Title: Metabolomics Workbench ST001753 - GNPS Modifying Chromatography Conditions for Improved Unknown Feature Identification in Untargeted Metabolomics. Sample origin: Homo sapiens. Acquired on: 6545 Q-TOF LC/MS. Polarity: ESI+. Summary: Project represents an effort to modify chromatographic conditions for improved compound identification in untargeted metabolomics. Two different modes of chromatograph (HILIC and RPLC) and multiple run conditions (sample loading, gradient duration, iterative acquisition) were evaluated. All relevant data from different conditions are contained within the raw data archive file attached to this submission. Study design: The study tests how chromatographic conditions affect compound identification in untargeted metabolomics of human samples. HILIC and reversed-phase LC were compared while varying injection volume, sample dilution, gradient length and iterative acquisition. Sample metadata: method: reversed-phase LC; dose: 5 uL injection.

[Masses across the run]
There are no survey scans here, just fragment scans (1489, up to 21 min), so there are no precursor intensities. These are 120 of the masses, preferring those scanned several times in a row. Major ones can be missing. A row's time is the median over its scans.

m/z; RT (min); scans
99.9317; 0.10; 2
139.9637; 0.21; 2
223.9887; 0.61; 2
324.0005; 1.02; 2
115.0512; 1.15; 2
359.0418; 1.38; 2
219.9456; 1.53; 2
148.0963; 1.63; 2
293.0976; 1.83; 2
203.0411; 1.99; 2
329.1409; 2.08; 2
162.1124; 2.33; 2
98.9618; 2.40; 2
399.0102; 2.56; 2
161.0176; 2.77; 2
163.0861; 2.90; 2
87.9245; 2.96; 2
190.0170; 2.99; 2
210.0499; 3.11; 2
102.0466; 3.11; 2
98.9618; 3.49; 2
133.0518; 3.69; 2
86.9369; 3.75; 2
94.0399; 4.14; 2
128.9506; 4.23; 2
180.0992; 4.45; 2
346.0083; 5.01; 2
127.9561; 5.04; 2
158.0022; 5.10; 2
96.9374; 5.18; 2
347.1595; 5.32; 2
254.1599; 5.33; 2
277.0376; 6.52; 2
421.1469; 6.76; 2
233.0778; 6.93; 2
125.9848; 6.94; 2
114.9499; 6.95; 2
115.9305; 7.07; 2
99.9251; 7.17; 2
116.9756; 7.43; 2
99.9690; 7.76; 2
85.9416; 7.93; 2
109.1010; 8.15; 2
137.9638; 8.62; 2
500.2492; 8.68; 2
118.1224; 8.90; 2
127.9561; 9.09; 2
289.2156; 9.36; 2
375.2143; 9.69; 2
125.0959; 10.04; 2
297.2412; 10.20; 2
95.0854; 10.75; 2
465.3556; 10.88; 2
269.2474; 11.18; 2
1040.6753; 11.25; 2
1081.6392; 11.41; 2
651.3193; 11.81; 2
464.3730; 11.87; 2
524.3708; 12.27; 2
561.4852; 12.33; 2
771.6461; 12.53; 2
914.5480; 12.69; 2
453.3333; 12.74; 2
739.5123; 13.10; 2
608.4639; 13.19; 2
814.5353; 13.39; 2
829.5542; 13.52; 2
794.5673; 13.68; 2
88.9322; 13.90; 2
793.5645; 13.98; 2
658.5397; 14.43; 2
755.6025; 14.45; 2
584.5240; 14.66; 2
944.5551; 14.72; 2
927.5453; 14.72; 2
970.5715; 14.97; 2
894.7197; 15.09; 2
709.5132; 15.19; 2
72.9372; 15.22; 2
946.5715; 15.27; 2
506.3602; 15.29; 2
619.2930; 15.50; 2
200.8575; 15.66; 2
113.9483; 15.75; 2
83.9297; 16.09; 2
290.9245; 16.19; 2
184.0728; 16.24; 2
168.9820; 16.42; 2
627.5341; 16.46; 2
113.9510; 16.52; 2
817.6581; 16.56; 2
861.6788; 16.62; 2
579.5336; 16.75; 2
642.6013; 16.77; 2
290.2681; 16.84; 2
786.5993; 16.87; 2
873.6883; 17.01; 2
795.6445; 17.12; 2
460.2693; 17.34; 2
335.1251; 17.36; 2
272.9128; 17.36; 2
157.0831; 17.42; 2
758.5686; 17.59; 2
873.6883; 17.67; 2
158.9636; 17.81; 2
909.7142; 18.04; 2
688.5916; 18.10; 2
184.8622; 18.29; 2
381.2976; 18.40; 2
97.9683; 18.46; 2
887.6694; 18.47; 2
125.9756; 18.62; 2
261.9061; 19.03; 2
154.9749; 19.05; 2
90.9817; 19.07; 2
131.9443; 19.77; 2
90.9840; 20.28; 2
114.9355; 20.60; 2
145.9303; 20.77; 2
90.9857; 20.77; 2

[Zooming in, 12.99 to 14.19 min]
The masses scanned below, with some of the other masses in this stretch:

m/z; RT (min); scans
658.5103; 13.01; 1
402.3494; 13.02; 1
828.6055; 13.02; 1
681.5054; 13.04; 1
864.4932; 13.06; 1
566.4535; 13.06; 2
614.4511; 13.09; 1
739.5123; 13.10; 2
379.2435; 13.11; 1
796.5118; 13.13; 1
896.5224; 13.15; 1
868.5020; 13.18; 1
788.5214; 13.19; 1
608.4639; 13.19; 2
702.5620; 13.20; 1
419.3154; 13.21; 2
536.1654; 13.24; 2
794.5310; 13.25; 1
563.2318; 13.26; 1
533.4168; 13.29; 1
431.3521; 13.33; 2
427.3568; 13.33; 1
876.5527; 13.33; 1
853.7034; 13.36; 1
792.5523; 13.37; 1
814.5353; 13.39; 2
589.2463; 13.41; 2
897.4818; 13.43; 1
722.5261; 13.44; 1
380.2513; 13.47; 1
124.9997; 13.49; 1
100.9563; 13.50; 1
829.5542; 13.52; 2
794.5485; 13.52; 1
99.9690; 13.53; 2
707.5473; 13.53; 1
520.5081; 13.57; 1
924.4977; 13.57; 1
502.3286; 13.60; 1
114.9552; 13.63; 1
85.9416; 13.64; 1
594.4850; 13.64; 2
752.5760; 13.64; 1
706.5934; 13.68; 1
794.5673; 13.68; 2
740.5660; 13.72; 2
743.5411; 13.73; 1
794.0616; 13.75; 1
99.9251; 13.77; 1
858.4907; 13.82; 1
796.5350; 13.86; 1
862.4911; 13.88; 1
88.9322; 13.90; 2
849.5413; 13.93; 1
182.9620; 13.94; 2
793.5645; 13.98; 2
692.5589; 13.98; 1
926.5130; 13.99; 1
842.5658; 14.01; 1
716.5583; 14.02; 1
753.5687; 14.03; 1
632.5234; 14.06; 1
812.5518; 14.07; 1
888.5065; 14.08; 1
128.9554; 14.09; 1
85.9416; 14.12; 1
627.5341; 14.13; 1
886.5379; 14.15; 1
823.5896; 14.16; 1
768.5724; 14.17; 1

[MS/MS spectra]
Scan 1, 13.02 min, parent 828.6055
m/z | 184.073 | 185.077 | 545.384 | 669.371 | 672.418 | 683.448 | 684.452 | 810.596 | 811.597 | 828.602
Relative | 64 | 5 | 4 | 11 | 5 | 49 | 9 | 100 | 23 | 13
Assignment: A weak lead: PC 38:3;O, C46H86NO9P, [M+H]+.
Assigned peaks:
- 828.602: C46H87NO9P+ (precursor)
- 810.596: C46H85NO8P+ (H2O lost)
- 683.448: C37H66NO8P+•
- 672.418: C35H63NO9P+
- 184.073: C5H15NO4P+

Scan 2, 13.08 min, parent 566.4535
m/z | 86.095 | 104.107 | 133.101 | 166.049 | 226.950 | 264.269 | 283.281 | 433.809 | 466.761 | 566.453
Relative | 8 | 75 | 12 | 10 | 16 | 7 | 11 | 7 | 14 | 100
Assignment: A weak lead: LPC O-22:0, C30H64NO6P, [M+H]+.
Assigned peaks:
- 566.453: C30H65NO6P+ (precursor)
- 264.269: C18H34N+
- 133.101: C10H13+
- 104.107: C5H14NO+

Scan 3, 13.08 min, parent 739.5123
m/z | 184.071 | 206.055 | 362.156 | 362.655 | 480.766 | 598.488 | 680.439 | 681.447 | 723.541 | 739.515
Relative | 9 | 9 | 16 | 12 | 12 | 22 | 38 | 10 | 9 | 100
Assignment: Mass differences fit C3H9N to 680.439.

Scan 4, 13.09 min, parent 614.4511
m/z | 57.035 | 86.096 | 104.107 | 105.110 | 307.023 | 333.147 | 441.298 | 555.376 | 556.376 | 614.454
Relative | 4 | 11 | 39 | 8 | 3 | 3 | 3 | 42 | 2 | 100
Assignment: A weak lead: LPC O-24:1, C32H66NO6P, [M+Na]+.
Assigned peaks:
- 614.454: C32H66NNaO6P+ (precursor)
- 556.376: C28H56NNaO6P+ (C4H10 lost)
- 555.376: C29H57NaO6P+ (C3H9N lost)
- 104.107: C5H14NO+
- 86.096: C5H12N+

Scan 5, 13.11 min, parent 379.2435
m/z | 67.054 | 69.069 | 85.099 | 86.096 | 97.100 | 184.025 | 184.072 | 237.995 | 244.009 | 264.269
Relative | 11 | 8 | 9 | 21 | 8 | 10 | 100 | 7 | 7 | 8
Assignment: Low-mass fragments fit 86.096 C5H12N+, 69.069 C5H9+.

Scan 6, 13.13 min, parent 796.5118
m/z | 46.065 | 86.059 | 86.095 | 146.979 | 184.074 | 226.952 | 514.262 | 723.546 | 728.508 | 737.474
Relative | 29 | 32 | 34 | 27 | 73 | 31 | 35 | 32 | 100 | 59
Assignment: Low-mass fragments fit 86.095 C5H12N+, 86.059 C4H8NO+, 46.065 C2H8N+.

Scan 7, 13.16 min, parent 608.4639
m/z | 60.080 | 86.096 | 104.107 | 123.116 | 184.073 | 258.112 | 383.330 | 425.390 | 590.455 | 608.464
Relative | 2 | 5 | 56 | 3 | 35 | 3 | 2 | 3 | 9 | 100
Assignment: lysophosphatidylcholine; LPC 24:0; C32H66NO7P; [M+H]+.
Assigned peaks:
- 608.464: C32H67NO7P+ (precursor)
- 590.455: C32H65NO6P+ (H2O lost)
- 184.073: C5H15NO4P+
- 123.116: C9H15+
- 104.107: C5H14NO+
- 86.096: C5H12N+

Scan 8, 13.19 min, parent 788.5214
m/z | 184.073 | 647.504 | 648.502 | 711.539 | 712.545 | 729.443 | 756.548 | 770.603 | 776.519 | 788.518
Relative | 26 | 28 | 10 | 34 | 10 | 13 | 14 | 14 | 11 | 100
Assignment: Ion formula probably C45H75NO8P+. Class: Glycerophospholipids.
Assigned peaks:
- 788.518: C45H75NO8P+ (precursor)
- 729.443: C42H66O8P+ (C3H9N lost)
- 647.504: C43H67O4+
- 184.073: C5H15NO4P+

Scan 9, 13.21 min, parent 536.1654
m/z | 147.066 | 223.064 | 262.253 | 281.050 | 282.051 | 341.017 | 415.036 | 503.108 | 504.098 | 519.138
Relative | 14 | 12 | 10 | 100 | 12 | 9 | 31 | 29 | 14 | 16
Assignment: Reads as siloxane background ion.

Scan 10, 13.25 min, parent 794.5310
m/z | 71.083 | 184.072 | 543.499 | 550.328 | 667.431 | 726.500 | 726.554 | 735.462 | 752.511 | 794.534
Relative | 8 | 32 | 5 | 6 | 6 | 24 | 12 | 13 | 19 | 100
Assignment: No confident match or formula.

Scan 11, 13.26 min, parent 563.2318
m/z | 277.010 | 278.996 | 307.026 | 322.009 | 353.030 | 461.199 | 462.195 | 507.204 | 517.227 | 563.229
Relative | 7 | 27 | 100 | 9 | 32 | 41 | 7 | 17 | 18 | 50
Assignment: Mass differences fit CH2O2 to 517.227.

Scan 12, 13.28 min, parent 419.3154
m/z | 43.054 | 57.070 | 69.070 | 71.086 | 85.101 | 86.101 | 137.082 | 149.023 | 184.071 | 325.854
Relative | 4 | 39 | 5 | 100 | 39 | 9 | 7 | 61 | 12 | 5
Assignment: Likely formula C26H42O4 ([M+H]+, ion C26H43O4+).
Assigned peaks:
- 149.023: C8H5O3+
- 85.101: C6H13+
- 71.086: C5H11+
- 69.070: C5H9+
- 57.070: C4H9+
- 43.054: C3H7+

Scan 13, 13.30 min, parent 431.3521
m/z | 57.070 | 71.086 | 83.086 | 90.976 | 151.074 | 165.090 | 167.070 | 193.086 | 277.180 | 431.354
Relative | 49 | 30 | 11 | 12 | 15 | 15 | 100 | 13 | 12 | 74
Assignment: Ion formula probably C28H47O3+.
Assigned peaks:
- 431.354: C28H47O3+ (precursor)
- 277.180: C17H25O3+
- 193.086: C11H13O3+
- 167.070: C9H11O3+
- 165.090: C10H13O2+
- 151.074: C9H11O2+
- 83.086: C6H11+
- 71.086: C5H11+
- 57.070: C4H9+

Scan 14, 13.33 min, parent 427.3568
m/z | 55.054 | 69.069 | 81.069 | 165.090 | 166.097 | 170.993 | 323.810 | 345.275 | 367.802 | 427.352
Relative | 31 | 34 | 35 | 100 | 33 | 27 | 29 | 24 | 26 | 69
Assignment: Low-mass fragments fit 81.069 C6H9+, 69.069 C5H9+, 55.054 C4H7+.

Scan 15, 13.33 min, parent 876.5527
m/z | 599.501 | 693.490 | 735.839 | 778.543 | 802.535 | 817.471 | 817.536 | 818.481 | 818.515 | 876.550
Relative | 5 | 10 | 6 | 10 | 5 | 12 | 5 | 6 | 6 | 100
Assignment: Ion formula probably C50H80NNaO8P+.
Assigned peaks:
- 876.550: C50H80NNaO8P+ (precursor)
- 818.481: C47H72NaO8P+•
- 817.471: C47H71NaO8P+ (C3H9N lost)
- 693.490: C47H65O4+

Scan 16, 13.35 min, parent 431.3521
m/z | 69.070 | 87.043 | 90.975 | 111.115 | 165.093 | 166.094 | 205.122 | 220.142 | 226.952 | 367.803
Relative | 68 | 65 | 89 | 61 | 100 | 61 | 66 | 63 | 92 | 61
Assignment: Low-mass fragments fit 87.043 C4H7O2+, 69.070 C5H9+.

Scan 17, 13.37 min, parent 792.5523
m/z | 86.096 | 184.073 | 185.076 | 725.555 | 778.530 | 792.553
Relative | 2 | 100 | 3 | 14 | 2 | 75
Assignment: Ion formula C45H79NO8P+; adduct and structure open.
Assigned peaks:
- 792.553: C45H79NO8P+ (precursor)
- 184.073: C5H15NO4P+

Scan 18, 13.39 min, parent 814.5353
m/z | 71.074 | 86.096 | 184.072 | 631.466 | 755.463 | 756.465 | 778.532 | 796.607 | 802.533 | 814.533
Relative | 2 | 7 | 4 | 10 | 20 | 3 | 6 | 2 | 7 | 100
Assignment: Likely formula C45H78NO8P ([M+Na]+, ion C45H78NNaO8P+).
Assigned peaks:
- 814.533: C45H78NNaO8P+ (precursor)
- 755.463: C42H69NaO8P+ (C3H9N lost)
- 86.096: C5H12N+

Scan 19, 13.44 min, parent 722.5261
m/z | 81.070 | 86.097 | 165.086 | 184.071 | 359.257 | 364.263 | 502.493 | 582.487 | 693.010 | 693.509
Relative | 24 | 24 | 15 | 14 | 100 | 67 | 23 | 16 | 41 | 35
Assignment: Low-mass fragments fit 86.097 C5H12N+, 81.070 C6H9+.

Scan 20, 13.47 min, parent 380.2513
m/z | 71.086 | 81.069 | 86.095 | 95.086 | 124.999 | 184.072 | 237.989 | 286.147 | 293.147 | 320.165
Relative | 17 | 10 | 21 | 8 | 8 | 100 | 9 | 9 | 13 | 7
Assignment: Low-mass fragments fit 95.086 C7H11+, 86.095 C5H12N+, 81.069 C6H9+, 71.086 C5H11+.

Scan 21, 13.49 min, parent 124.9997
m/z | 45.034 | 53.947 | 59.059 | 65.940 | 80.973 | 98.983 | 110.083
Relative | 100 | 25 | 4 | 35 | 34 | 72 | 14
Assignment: Likely formula C2H5O4P ([M+H]+, ion C2H6O4P+).
Structure candidates, most likely first:
- O=P1(O)OCCO1 as [M+H]+, p=0.21
- 2-Hydroxyethyl phosphate, O=P(O)(O)OCCO as [M+H-H2O]+, p=0.08
- something else, p=0.71
Assigned peaks:
- 98.983: H4O4P+ (C2H2 lost)
- 80.973: H2O3P+ (C2H4O lost)
- 45.034: C2H5O+ (HPO3 lost)

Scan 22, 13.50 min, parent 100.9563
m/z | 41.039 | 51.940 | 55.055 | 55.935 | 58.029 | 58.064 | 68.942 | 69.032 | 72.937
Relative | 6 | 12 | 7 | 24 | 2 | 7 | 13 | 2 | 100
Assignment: Reads as inorganic or metal-containing ion.

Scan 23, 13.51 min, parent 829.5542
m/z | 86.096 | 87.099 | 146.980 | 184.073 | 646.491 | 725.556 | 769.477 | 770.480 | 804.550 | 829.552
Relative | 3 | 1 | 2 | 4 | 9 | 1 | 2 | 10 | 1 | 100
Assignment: Mass differences fit C3H9N to 770.480. Low-mass fragments fit 86.096 C5H12N+.

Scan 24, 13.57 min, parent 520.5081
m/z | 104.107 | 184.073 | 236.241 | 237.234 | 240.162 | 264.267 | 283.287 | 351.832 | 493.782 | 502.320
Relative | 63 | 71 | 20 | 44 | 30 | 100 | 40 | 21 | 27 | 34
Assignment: The fragments point to ceramide: Cer 18:1;O2/16:0, C34H67NO3, [M+H-H2O]+.
Assigned peaks:
- 264.267: C18H34N+

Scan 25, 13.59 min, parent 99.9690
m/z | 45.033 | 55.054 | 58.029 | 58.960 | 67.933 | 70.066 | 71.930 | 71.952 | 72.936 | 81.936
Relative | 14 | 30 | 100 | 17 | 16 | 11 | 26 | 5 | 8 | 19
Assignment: No annotation.

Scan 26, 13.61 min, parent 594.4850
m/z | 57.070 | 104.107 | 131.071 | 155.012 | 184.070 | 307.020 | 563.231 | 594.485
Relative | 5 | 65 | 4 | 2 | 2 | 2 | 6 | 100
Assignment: A weak lead: LPC O-24:0, C32H68NO6P, [M+H]+.
Assigned peaks:
- 594.485: C32H69NO6P+ (precursor)
- 131.071: C6H11O3+
- 104.107: C5H14NO+
- 57.070: C4H9+

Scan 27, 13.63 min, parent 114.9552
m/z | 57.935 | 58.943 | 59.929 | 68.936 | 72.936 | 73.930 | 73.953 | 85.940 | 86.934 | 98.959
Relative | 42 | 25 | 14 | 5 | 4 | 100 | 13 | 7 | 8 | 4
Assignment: Reads as inorganic or metal-containing ion.

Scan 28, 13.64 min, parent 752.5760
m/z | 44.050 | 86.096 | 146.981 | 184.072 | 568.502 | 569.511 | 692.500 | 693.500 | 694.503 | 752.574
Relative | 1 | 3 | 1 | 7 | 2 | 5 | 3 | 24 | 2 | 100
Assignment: Mass differences fit C3H9N to 693.500. Low-mass fragments fit 86.096 C5H12N+.

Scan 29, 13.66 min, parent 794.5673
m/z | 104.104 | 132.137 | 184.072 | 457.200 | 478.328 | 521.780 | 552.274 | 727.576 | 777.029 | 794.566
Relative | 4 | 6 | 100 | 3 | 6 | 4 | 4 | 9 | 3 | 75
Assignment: Likely formula C45H80NO8P ([M+H]+, ion C45H81NO8P+).
Assigned peaks:
- 794.566: C45H81NO8P+ (precursor)
- 478.328: C24H49NO6P+
- 184.072: C5H15NO4P+
- 132.137: C7H18NO+

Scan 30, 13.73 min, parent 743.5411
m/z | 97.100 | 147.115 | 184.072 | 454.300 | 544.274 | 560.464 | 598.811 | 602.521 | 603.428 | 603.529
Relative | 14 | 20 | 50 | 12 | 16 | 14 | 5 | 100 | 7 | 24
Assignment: Mass differences fit C2H8NO4P to 602.521. Low-mass fragments fit 97.100 C7H13+.

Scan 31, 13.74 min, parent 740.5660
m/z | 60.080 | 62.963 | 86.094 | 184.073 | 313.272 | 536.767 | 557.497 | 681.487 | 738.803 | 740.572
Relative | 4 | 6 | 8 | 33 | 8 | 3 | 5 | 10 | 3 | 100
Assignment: Candidate ion formulas, none certain: C40H79NNaO9+, score 0.09. Mass differences fit C3H9N to 681.487. Low-mass fragments fit 60.080 C3H10N+.

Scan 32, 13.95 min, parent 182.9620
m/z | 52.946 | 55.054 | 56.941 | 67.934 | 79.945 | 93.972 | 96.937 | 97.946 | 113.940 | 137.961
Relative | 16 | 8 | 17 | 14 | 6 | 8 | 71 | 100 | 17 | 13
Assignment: Reads as inorganic or metal-containing ion.

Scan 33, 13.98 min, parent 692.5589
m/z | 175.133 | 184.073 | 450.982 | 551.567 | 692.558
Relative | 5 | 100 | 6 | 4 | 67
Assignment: ether phosphatidylcholine; PC O-30:0; C38H78NO7P; [M+H]+. Only the total of carbons and double bonds is known.
Assigned peaks:
- 692.558: C38H79NO7P+ (precursor)
- 184.073: C5H15NO4P+
- 175.133: C9H19O3+

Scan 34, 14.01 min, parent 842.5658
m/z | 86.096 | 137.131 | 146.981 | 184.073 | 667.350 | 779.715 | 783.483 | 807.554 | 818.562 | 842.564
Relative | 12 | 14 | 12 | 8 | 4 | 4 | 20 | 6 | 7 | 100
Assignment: Ion formula probably C47H82NNaO8P+.
Assigned peaks:
- 842.564: C47H82NNaO8P+ (precursor)
- 146.981: C2H5NaO4P+
- 86.096: C5H12N+

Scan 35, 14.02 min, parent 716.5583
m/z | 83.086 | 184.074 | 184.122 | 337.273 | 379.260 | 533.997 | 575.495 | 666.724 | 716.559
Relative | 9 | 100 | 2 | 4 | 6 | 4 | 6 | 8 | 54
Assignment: ether phosphatidylcholine; PC O-32:2; C40H78NO7P; [M+H]+.
Assigned peaks:
- 716.559: C40H79NO7P+ (precursor)
- 379.260: C19H40O5P+
- 337.273: C21H37O3+
- 184.074: C5H15NO4P+
- 83.086: C6H11+

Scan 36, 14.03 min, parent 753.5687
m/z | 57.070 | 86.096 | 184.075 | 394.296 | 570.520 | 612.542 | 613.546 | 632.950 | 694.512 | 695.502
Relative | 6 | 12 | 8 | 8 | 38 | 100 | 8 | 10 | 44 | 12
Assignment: Low-mass fragments fit 86.096 C5H12N+, 57.070 C4H9+.

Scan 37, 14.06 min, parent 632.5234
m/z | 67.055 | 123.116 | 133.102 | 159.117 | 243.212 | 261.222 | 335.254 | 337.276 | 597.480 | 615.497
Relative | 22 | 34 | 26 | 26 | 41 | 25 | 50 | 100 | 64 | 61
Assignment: Ion formula C39H70NO5+; adduct and structure open.
Assigned peaks:
- 615.497: C39H67O5+ (NH3 lost)
- 261.222: C18H29O+
- 243.212: C18H27+
- 159.117: C12H15+
- 123.116: C9H15+
- 67.055: C5H7+

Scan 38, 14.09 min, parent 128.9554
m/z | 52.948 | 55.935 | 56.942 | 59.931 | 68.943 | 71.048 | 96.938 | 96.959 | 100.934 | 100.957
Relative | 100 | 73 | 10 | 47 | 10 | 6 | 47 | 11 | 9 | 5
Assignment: Reads as inorganic or metal-containing ion.

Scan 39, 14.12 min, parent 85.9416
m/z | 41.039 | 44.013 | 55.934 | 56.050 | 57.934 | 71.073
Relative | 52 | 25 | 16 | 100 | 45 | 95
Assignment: Unassigned.

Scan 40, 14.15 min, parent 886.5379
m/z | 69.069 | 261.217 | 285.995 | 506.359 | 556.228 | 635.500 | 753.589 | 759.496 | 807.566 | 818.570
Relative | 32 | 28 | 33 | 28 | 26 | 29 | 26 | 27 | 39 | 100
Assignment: Low-mass fragments fit 69.069 C5H9+.

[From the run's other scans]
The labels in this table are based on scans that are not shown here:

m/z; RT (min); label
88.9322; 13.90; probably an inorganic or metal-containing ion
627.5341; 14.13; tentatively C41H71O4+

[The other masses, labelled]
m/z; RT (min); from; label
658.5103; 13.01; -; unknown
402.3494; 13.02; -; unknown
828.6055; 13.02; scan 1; tentatively PC 38:3;O, C46H86NO9P [M+H]+
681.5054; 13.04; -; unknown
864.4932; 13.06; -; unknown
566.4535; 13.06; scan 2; tentatively LPC O-22:0, C30H64NO6P [M+H]+
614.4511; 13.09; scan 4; tentatively LPC O-24:1, C32H66NO6P [M+Na]+
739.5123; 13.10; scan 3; unknown
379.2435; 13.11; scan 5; unknown
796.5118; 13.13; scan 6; unknown
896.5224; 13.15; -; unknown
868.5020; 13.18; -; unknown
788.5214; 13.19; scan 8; tentatively C45H75NO8P+
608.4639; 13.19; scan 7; LPC 24:0, C32H66NO7P [M+H]+
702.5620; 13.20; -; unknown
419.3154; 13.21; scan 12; probably C26H42O4 [M+H]+
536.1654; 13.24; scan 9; probably a siloxane background ion
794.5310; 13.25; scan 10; unknown
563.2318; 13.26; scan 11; unknown
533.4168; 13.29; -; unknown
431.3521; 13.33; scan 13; tentatively C28H47O3+
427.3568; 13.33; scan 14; unknown
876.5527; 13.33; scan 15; tentatively C50H80NNaO8P+
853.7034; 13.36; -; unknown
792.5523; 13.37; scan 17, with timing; probably [M+H]+ of the molecule that gives 814.5353 (C45H78NO8P)
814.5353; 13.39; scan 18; probably C45H78NO8P [M+Na]+
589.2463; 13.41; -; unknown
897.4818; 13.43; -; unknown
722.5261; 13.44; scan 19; unknown
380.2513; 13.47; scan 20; unknown
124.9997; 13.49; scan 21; probably C2H5O4P [M+H]+
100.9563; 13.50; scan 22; probably an inorganic or metal-containing ion
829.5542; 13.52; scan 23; unknown
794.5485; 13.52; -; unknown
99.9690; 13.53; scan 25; unknown
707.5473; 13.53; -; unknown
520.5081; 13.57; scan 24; Cer 18:1;O2/16:0, C34H67NO3 [M+H-H2O]+
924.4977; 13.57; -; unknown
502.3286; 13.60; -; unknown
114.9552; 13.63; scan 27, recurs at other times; probably an inorganic or metal-containing ion (perhaps background, or a peak's tail)
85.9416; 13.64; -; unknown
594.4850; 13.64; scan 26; tentatively LPC O-24:0, C32H68NO6P [M+H]+
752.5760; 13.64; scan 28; unknown
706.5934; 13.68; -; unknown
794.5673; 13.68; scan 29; probably C45H80NO8P [M+H]+
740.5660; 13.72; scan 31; unknown
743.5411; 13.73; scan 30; unknown
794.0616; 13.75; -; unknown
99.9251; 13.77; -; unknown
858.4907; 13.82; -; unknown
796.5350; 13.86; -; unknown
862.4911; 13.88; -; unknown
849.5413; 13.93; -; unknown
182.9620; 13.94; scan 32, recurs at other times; probably an inorganic or metal-containing ion (perhaps background, or a peak's tail)
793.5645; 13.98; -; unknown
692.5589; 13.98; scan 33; PC O-30:0, C38H78NO7P [M+H]+
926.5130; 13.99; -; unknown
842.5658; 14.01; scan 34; tentatively C47H82NNaO8P+
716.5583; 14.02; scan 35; PC O-32:2, C40H78NO7P [M+H]+
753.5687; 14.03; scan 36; unknown
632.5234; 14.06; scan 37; C39H70NO5+
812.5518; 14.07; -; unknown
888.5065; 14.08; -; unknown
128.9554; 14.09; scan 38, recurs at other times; probably an inorganic or metal-containing ion (perhaps background, or a peak's tail)
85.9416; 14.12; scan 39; unknown
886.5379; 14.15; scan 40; unknown
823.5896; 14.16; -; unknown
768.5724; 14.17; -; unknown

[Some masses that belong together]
- At 13.39 min, 2 masses probably come from one molecule, C45H78NO8P: 814.5353 [M+Na]+ and 792.5523 [M+H]+.